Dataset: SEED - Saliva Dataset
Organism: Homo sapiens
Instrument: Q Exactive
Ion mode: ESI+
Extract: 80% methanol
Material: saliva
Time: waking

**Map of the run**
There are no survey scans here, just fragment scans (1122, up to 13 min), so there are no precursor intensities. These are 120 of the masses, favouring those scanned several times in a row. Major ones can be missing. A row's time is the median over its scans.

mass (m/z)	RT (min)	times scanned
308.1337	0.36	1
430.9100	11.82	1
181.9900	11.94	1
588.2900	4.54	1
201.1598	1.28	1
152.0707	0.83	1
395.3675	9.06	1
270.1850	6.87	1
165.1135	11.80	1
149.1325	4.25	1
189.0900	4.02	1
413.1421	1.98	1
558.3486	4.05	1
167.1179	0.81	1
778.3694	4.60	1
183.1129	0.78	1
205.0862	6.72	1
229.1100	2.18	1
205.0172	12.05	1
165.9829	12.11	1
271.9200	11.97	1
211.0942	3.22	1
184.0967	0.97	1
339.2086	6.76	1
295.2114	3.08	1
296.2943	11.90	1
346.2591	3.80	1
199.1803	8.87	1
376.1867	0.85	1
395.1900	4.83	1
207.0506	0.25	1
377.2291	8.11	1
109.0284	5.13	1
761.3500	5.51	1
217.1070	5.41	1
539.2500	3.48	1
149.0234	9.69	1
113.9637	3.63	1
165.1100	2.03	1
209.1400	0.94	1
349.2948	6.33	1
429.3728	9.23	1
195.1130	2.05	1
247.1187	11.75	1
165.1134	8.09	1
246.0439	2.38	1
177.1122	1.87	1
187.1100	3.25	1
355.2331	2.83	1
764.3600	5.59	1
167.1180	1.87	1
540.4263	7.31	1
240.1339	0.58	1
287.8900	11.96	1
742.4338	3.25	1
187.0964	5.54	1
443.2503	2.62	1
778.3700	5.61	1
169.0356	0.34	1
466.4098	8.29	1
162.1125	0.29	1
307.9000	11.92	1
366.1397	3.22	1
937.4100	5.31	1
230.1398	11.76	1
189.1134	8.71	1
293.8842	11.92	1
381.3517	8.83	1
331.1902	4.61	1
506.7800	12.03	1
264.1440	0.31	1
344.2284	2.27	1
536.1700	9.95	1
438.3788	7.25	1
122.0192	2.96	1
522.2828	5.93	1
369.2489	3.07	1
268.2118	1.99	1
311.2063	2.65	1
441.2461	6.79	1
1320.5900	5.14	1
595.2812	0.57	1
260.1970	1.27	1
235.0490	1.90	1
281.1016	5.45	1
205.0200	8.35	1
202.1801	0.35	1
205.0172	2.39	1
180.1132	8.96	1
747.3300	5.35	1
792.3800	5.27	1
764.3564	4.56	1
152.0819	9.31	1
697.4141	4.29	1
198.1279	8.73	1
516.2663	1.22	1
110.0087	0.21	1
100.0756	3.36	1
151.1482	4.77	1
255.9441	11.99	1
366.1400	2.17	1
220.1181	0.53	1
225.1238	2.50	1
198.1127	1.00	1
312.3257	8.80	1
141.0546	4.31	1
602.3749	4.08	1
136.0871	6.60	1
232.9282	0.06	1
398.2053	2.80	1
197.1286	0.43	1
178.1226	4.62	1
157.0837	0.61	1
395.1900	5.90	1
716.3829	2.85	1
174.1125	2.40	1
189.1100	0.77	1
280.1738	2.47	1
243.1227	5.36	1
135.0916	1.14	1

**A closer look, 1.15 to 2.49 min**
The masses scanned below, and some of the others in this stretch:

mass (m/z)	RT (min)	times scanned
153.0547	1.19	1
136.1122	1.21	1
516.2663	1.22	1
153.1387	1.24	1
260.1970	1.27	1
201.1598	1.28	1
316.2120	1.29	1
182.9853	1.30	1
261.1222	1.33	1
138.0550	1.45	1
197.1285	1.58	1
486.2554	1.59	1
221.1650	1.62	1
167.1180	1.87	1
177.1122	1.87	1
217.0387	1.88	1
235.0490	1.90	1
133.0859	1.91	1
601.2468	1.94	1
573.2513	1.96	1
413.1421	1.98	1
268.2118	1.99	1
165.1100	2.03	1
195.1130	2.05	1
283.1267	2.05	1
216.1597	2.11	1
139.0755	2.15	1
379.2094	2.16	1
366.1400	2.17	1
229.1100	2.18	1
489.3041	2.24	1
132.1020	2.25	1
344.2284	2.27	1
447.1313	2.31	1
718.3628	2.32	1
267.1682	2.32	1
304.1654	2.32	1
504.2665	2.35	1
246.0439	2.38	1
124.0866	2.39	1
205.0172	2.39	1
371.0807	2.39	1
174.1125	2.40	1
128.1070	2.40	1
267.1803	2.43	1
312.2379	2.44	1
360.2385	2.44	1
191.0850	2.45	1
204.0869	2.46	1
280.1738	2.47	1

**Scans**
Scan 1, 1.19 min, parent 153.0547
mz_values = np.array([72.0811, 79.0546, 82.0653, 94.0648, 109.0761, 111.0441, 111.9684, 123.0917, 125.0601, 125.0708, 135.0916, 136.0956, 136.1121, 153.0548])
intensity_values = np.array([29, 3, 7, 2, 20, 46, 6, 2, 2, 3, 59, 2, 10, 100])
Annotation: The ion is C8H9O3+.

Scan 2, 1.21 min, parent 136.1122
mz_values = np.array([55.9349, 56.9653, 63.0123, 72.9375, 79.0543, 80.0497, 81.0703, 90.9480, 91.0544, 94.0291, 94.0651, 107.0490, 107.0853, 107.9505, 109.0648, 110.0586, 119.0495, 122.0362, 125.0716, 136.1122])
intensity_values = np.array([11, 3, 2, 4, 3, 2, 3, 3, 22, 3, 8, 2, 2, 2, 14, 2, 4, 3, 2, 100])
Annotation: The ion is C9H14N+.

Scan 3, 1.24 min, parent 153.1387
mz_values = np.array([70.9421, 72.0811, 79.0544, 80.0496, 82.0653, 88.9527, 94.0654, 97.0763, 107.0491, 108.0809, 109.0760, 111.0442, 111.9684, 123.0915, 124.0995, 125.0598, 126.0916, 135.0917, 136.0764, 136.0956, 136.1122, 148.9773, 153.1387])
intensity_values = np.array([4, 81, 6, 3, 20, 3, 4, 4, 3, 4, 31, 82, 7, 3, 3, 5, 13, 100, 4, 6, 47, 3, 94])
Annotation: The ion is C9H17N2+.

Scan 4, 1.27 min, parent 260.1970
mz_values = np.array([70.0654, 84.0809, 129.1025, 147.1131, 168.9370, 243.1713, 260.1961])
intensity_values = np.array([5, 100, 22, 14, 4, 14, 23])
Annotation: [M+H]+ of C12H25N3O3; a weak lead is H-Lys-Leu-OH, CC(C)CC(NC(=O)C(N)CCCCN)C(=O)O or something close to it. Likely class: Carboxylic acids and derivatives.
Assigned peaks:
70.0654 C4H8N+
84.0809 C5H10N+
129.1025 C6H13N2O+
147.1131 C6H15N2O2+
243.1713 C12H23N2O3+ (NH3 lost)
260.1961 precursor

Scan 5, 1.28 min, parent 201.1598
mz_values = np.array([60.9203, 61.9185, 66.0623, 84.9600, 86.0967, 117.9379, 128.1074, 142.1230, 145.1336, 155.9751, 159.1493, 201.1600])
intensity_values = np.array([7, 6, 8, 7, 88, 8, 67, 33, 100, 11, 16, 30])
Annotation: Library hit: CCC(=O)NCCCCCNC(C)=O; C10H20N2O2; [M+H]+.
Assigned peaks:
86.0967 C5H12N+
128.1074 C7H14NO+ (C3H7NO lost)
142.1230 C8H16NO+ (piece *CCCCCNC(=O)CC)
145.1336 C7H17N2O+ (piece *NCCCCCNC(C)=O)
159.1493 C8H19N2O+ (C2H2O lost)
201.1600 precursor

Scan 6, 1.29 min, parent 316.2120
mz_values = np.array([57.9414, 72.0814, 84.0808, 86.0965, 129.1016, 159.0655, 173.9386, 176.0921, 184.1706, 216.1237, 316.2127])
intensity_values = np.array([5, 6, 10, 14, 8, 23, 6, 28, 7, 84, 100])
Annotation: Tentatively COC(=O)CCC(=O)OCCN1C(C)(C)CC(O)CC1(C)C (C16H29NO5, [M+H]+).
Assigned peaks:
72.0814 C4H10N+
84.0808 C5H10N+
86.0965 C5H12N+
159.0655 C7H11O4+
176.0921 C7H14NO4+
184.1706 C11H22NO+
216.1237 C10H18NO4+
316.2127 precursor
Possible structures for C16H29NO5 [M+H]+ (probability):
COC(=O)CCC(=O)OCCN1C(C)(C)CC(O)CC1(C)C (62%)
C=C(CC(=O)OC)OOCCN1C(C)(C)CC(O)CC1(C)C (6%)
COC(=O)CCC(=O)OCCN1C(C)(C)CCC(O)C1(C)C (3%)
something else (29%)

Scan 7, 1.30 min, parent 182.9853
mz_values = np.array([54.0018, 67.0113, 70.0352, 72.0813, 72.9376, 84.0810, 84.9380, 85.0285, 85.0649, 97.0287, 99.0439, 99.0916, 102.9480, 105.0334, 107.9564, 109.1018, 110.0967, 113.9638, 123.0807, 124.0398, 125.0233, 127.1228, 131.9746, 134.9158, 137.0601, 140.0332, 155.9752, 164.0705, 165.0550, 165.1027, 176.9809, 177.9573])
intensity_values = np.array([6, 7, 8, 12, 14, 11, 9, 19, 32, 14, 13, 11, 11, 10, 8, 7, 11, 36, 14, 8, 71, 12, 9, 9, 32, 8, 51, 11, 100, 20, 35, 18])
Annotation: Likely iron adduct ion: FeC5H7N2O2+. A better scan would help confirm this.

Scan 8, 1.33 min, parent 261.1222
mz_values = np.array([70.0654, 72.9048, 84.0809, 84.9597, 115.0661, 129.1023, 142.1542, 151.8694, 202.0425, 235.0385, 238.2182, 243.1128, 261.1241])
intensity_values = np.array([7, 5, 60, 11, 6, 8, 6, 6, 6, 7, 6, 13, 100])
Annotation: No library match. No formula scored well. Losses from the precursor: H2O to 243.1128. Small ions: 129.1023 C6H13N2O+, 84.0809 C5H10N+, 70.0654 C4H8N+. Commonly read as 84.0809 (lysine or pipecolate immonium), though other structures fit.

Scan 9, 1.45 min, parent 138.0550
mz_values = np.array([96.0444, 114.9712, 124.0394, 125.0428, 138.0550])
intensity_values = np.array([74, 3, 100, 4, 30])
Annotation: The ion is C7H8NO2+. Likely class: Pyridines and derivatives.
Assigned peaks:
96.0444 C5H6NO+ (C2H2O lost)
124.0394 C6H6NO2+ (CH2 lost)
138.0550 precursor

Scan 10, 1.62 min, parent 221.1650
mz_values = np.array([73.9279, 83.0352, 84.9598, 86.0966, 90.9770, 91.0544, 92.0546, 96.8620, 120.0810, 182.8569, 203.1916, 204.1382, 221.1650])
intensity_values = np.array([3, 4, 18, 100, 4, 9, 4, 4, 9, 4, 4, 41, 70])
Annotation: Likely formula C13H20N2O ([M+H]+, ion C13H21N2O+). Likely class: Benzene and substituted derivatives.
Assigned peaks:
86.0966 C5H12N+
91.0544 C7H7+
120.0810 C8H10N+
204.1382 C13H18NO+ (NH3 lost)
221.1650 precursor
Possible structures for C13H20N2O [M+H]+ (probability):
N-(5-aminopentyl)-2-phenylacetamide, NCCCCCNC(=O)Cc1ccccc1 (in silico) (23%)
something else (77%)

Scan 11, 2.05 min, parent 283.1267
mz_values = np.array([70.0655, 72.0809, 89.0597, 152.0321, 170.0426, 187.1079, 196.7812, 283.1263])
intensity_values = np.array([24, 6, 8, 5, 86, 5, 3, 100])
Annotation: Likely formula C11H20N2O5 ([M+Na]+, ion C11H20N2NaO5+). Likely class: Carboxylic acids and derivatives.
Assigned peaks:
70.0655 C4H8N+
72.0809 C4H10N+
89.0597 C4H9O2+
152.0321 C5H7NNaO3+
170.0426 C5H9NNaO4+
187.1079 C8H15N2O3+ (C3H5NaO2 lost)
283.1263 precursor
Possible structures for C11H20N2O5 [M+Na]+ (probability):
Isoleucylglutamate, CCC(C)C(N)C(=O)NC(CCC(=O)O)C(=O)O (7%)
Leu-Glu, CC(C)CC(N)C(=O)NC(CCC(=O)O)C(=O)O (5%)
something else (88%)

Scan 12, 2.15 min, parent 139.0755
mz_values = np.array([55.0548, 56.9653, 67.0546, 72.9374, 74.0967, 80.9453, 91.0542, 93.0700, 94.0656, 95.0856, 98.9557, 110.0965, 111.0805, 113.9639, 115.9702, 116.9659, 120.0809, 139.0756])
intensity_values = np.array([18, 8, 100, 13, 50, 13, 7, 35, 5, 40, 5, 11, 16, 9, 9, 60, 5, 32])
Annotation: The ion is C8H11O2+. This ion alone may not settle the call.
Assigned peaks:
55.0548 C4H7+ (C4H4O2 lost)
67.0546 C5H7+ (C3H4O2 lost)
91.0542 C7H7+ (CH4O2 lost)
93.0700 C7H9+ (CH2O2 lost)
95.0856 C7H11+ (CO2 lost)
111.0805 C7H11O+ (CO lost)
139.0756 precursor

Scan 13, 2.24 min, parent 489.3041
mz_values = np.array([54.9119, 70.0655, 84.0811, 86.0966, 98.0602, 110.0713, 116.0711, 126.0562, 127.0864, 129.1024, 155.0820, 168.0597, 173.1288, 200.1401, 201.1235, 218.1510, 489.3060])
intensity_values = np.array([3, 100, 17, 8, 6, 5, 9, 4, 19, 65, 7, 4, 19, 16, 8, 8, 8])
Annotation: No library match. No formula scored well. Small ions: 173.1288 C8H17N2O2+, 155.0820 C7H11N2O2+, 129.1024 C6H13N2O+, 127.0864 C6H11N2O+, 116.0711 C5H10NO2+, 98.0602 C5H8NO+, 86.0966 C5H12N+, 84.0811 C5H10N+, 70.0655 C4H8N+. Commonly read as 84.0811 (lysine or pipecolate immonium), 70.0655 (proline immonium), though other structures fit.

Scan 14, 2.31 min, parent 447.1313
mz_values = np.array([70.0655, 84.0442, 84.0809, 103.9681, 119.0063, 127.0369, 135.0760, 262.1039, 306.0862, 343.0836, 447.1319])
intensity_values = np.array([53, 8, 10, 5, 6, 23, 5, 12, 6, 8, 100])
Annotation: Likely formula C18H24N4O6S ([M+Na]+, ion C18H24N4NaO6S+). This ion alone may not settle the call.
Assigned peaks:
70.0655 C4H8N+
84.0442 C4H6NO+
84.0809 C5H10N+
127.0369 C4H8NaO3+
135.0760 C4H11N2O3+
262.1039 C9H16N3O6+
343.0836 C14H16N4NaO3S+
447.1319 precursor

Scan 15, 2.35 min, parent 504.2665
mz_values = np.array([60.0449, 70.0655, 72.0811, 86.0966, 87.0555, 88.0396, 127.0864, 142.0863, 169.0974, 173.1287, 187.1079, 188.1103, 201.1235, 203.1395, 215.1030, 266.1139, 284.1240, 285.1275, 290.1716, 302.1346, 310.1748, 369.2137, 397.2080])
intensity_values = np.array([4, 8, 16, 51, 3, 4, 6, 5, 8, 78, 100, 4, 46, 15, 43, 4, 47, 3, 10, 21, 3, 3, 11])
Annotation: Likely formula C21H37N5O9 ([M+H]+, ion C21H38N5O9+). Likely class: Carboxylic acids and derivatives.
Assigned peaks:
70.0655 C4H8N+
72.0811 C4H10N+
86.0966 C5H12N+
88.0396 C3H6NO2+
127.0864 C6H11N2O+
142.0863 C7H12NO2+
169.0974 C8H13N2O2+
173.1287 C8H17N2O2+
187.1079 C8H15N2O3+
201.1235 C9H17N2O3+
203.1395 C9H19N2O3+
215.1030 C9H15N2O4+
284.1240 C12H18N3O5+
290.1716 C12H24N3O5+
302.1346 C12H20N3O6+
397.2080 C18H29N4O6+

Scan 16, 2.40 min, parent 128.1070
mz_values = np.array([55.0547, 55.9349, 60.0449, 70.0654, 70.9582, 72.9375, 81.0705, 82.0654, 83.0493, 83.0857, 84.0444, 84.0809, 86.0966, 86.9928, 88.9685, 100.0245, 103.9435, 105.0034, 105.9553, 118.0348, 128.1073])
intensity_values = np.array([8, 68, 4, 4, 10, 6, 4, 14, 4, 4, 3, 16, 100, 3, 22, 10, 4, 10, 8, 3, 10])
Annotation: The ion is C7H14NO+.
Assigned peaks:
55.0547 C4H7+ (C3H7NO lost)
70.0654 C4H8N+ (C3H6O lost)
82.0654 C5H8N+ (C2H6O lost)
84.0809 C5H10N+ (C2H4O lost)
86.0966 C5H12N+ (C2H2O lost)
128.1073 precursor
Possible structures for C7H13NO [M+H]+ (probability):
1-acetylpiperidine, CC(=O)N1CCCCC1 (42%)
N-[(E)-pent-1-enyl]acetamide, CCCC=CNC(C)=O (17%)
N-[(E)-pent-2-en-2-yl]acetamide, CCC=C(C)NC(C)=O (6%)
N-[(E)-pent-2-en-3-yl]acetamide, CC=C(CC)NC(C)=O (4%)
something else (31%)

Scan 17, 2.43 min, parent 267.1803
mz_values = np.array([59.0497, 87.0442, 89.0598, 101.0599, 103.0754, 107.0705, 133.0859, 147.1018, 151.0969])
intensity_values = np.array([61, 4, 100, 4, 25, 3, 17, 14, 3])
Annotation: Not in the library, but it fragments like 2,5,8,11,14-Pentaoxahexadecan-16-ol (COCCOCCOCCOCCOCCO) offset by +14.0157 = +CH2. So [M+H]+ of C12H26O6. Likely change: one more CH2 (methylated form or homolog). The link is tentative.
Assigned peaks:
59.0497 C3H7O+
87.0442 C4H7O2+
89.0598 C4H9O2+
101.0599 C5H9O2+
103.0754 C5H11O2+
133.0859 C6H13O3+
147.1018 C7H15O3+

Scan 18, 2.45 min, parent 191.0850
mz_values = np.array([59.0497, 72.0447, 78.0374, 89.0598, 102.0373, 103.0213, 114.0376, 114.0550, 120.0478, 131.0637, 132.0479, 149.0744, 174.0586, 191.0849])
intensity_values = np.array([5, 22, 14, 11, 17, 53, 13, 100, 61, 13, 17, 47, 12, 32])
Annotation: Likely formula C7H14N2O2S ([M+H]+, ion C7H15N2O2S+). Likely class: Carboxylic acids and derivatives.
Assigned peaks:
59.0497 C3H7O+
72.0447 C3H6NO+
78.0374 C2H8NS+
102.0373 C4H8NS+ (C3H7NO2 lost)
103.0213 C4H7OS+ (C3H8N2O lost)
114.0376 C5H8NS+ (C2H7NO2 lost)
114.0550 C5H8NO2+ (C2H7NS lost)
120.0478 C4H10NOS+ (C3H5NO lost)
131.0637 C5H11N2S+ (C2H4O2 lost)
132.0479 C5H10NOS+ (C2H5NO lost)
149.0744 C5H13N2OS+ (C2H2O lost)
174.0586 C7H12NO2S+ (NH3 lost)
191.0849 precursor
Possible structures for C7H14N2O2S [M+H]+ (probability):
S-[2-(3-aminopropanoylamino)ethyl] ethanethioate, CC(=O)SCCNC(=O)CCN (38%)
CC(=O)NCCC(=O)SCCN (in silico) (4%)
something else (58%)

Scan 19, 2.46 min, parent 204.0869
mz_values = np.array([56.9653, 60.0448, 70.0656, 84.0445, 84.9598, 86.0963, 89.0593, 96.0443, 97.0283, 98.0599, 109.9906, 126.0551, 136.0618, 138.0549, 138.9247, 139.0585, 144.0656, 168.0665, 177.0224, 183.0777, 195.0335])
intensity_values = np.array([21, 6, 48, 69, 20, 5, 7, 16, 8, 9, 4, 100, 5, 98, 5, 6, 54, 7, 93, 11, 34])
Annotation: The ion is C8H14NO5+. Likely class: Organooxygen compounds.
Assigned peaks:
60.0448 C2H6NO+
70.0656 C4H8N+
84.0445 C4H6NO+
86.0963 C5H12N+
89.0593 C4H9O2+
96.0443 C5H6NO+
97.0283 C5H5O2+
98.0599 C5H8NO+
126.0551 C6H8NO2+ (C2H6O3 lost)
138.0549 C7H8NO2+
144.0656 C6H10NO3+ (C2H4O2 lost)
168.0665 C8H10NO3+ (2 H2O lost)

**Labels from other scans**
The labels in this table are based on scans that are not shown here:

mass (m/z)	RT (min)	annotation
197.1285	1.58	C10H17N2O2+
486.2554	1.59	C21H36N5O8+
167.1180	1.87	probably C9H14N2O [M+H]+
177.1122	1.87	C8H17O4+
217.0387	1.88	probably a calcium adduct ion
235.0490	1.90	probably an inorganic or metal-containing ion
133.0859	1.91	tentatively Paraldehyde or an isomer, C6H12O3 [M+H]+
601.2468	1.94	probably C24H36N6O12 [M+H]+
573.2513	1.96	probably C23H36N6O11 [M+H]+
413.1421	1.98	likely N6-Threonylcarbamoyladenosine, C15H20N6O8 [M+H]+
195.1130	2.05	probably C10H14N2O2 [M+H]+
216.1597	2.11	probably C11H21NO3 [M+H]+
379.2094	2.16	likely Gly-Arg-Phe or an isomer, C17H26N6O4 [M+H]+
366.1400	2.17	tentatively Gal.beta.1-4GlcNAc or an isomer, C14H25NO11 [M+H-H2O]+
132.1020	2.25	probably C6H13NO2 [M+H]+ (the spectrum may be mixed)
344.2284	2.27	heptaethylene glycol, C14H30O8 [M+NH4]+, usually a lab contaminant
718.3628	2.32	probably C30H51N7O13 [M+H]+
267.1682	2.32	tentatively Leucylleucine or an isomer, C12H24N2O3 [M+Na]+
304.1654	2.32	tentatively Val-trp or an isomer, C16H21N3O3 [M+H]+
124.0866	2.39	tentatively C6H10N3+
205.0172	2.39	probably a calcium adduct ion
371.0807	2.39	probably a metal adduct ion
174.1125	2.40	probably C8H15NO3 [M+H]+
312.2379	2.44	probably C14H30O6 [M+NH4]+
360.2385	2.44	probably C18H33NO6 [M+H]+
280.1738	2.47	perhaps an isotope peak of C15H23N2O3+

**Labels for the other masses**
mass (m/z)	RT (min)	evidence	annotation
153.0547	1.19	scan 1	probably C8H9O3+
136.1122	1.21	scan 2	probably C9H14N+
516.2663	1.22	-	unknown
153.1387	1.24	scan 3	probably C9H17N2+
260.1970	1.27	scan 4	tentatively H-Lys-Leu-OH or an isomer, C12H25N3O3 [M+H]+
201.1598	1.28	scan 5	putatively CCC(=O)NCCCCCNC(C)=O, C10H20N2O2 [M+H]+
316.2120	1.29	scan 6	tentatively COC(=O)CCC(=O)OCCN1C(C)(C)CC(O)CC1(C)C, C16H29NO5 [M+H]+, usually a lab contaminant
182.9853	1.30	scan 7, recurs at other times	probably an iron adduct ion (perhaps background, or a peak's tail)
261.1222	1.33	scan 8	unknown
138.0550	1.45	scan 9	C7H8NO2+
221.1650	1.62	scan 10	probably C13H20N2O [M+H]+
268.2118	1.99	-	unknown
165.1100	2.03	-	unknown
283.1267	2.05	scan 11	probably C11H20N2O5 [M+Na]+
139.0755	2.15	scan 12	probably C8H11O2+
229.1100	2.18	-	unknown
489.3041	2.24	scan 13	unknown
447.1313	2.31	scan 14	probably C18H24N4O6S [M+Na]+
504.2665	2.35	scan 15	probably C21H37N5O9 [M+H]+
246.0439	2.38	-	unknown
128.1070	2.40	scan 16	C7H14NO+
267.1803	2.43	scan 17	probably C12H26O6 [M+H]+
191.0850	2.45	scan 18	probably C7H14N2O2S [M+H]+
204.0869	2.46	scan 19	C8H14NO5+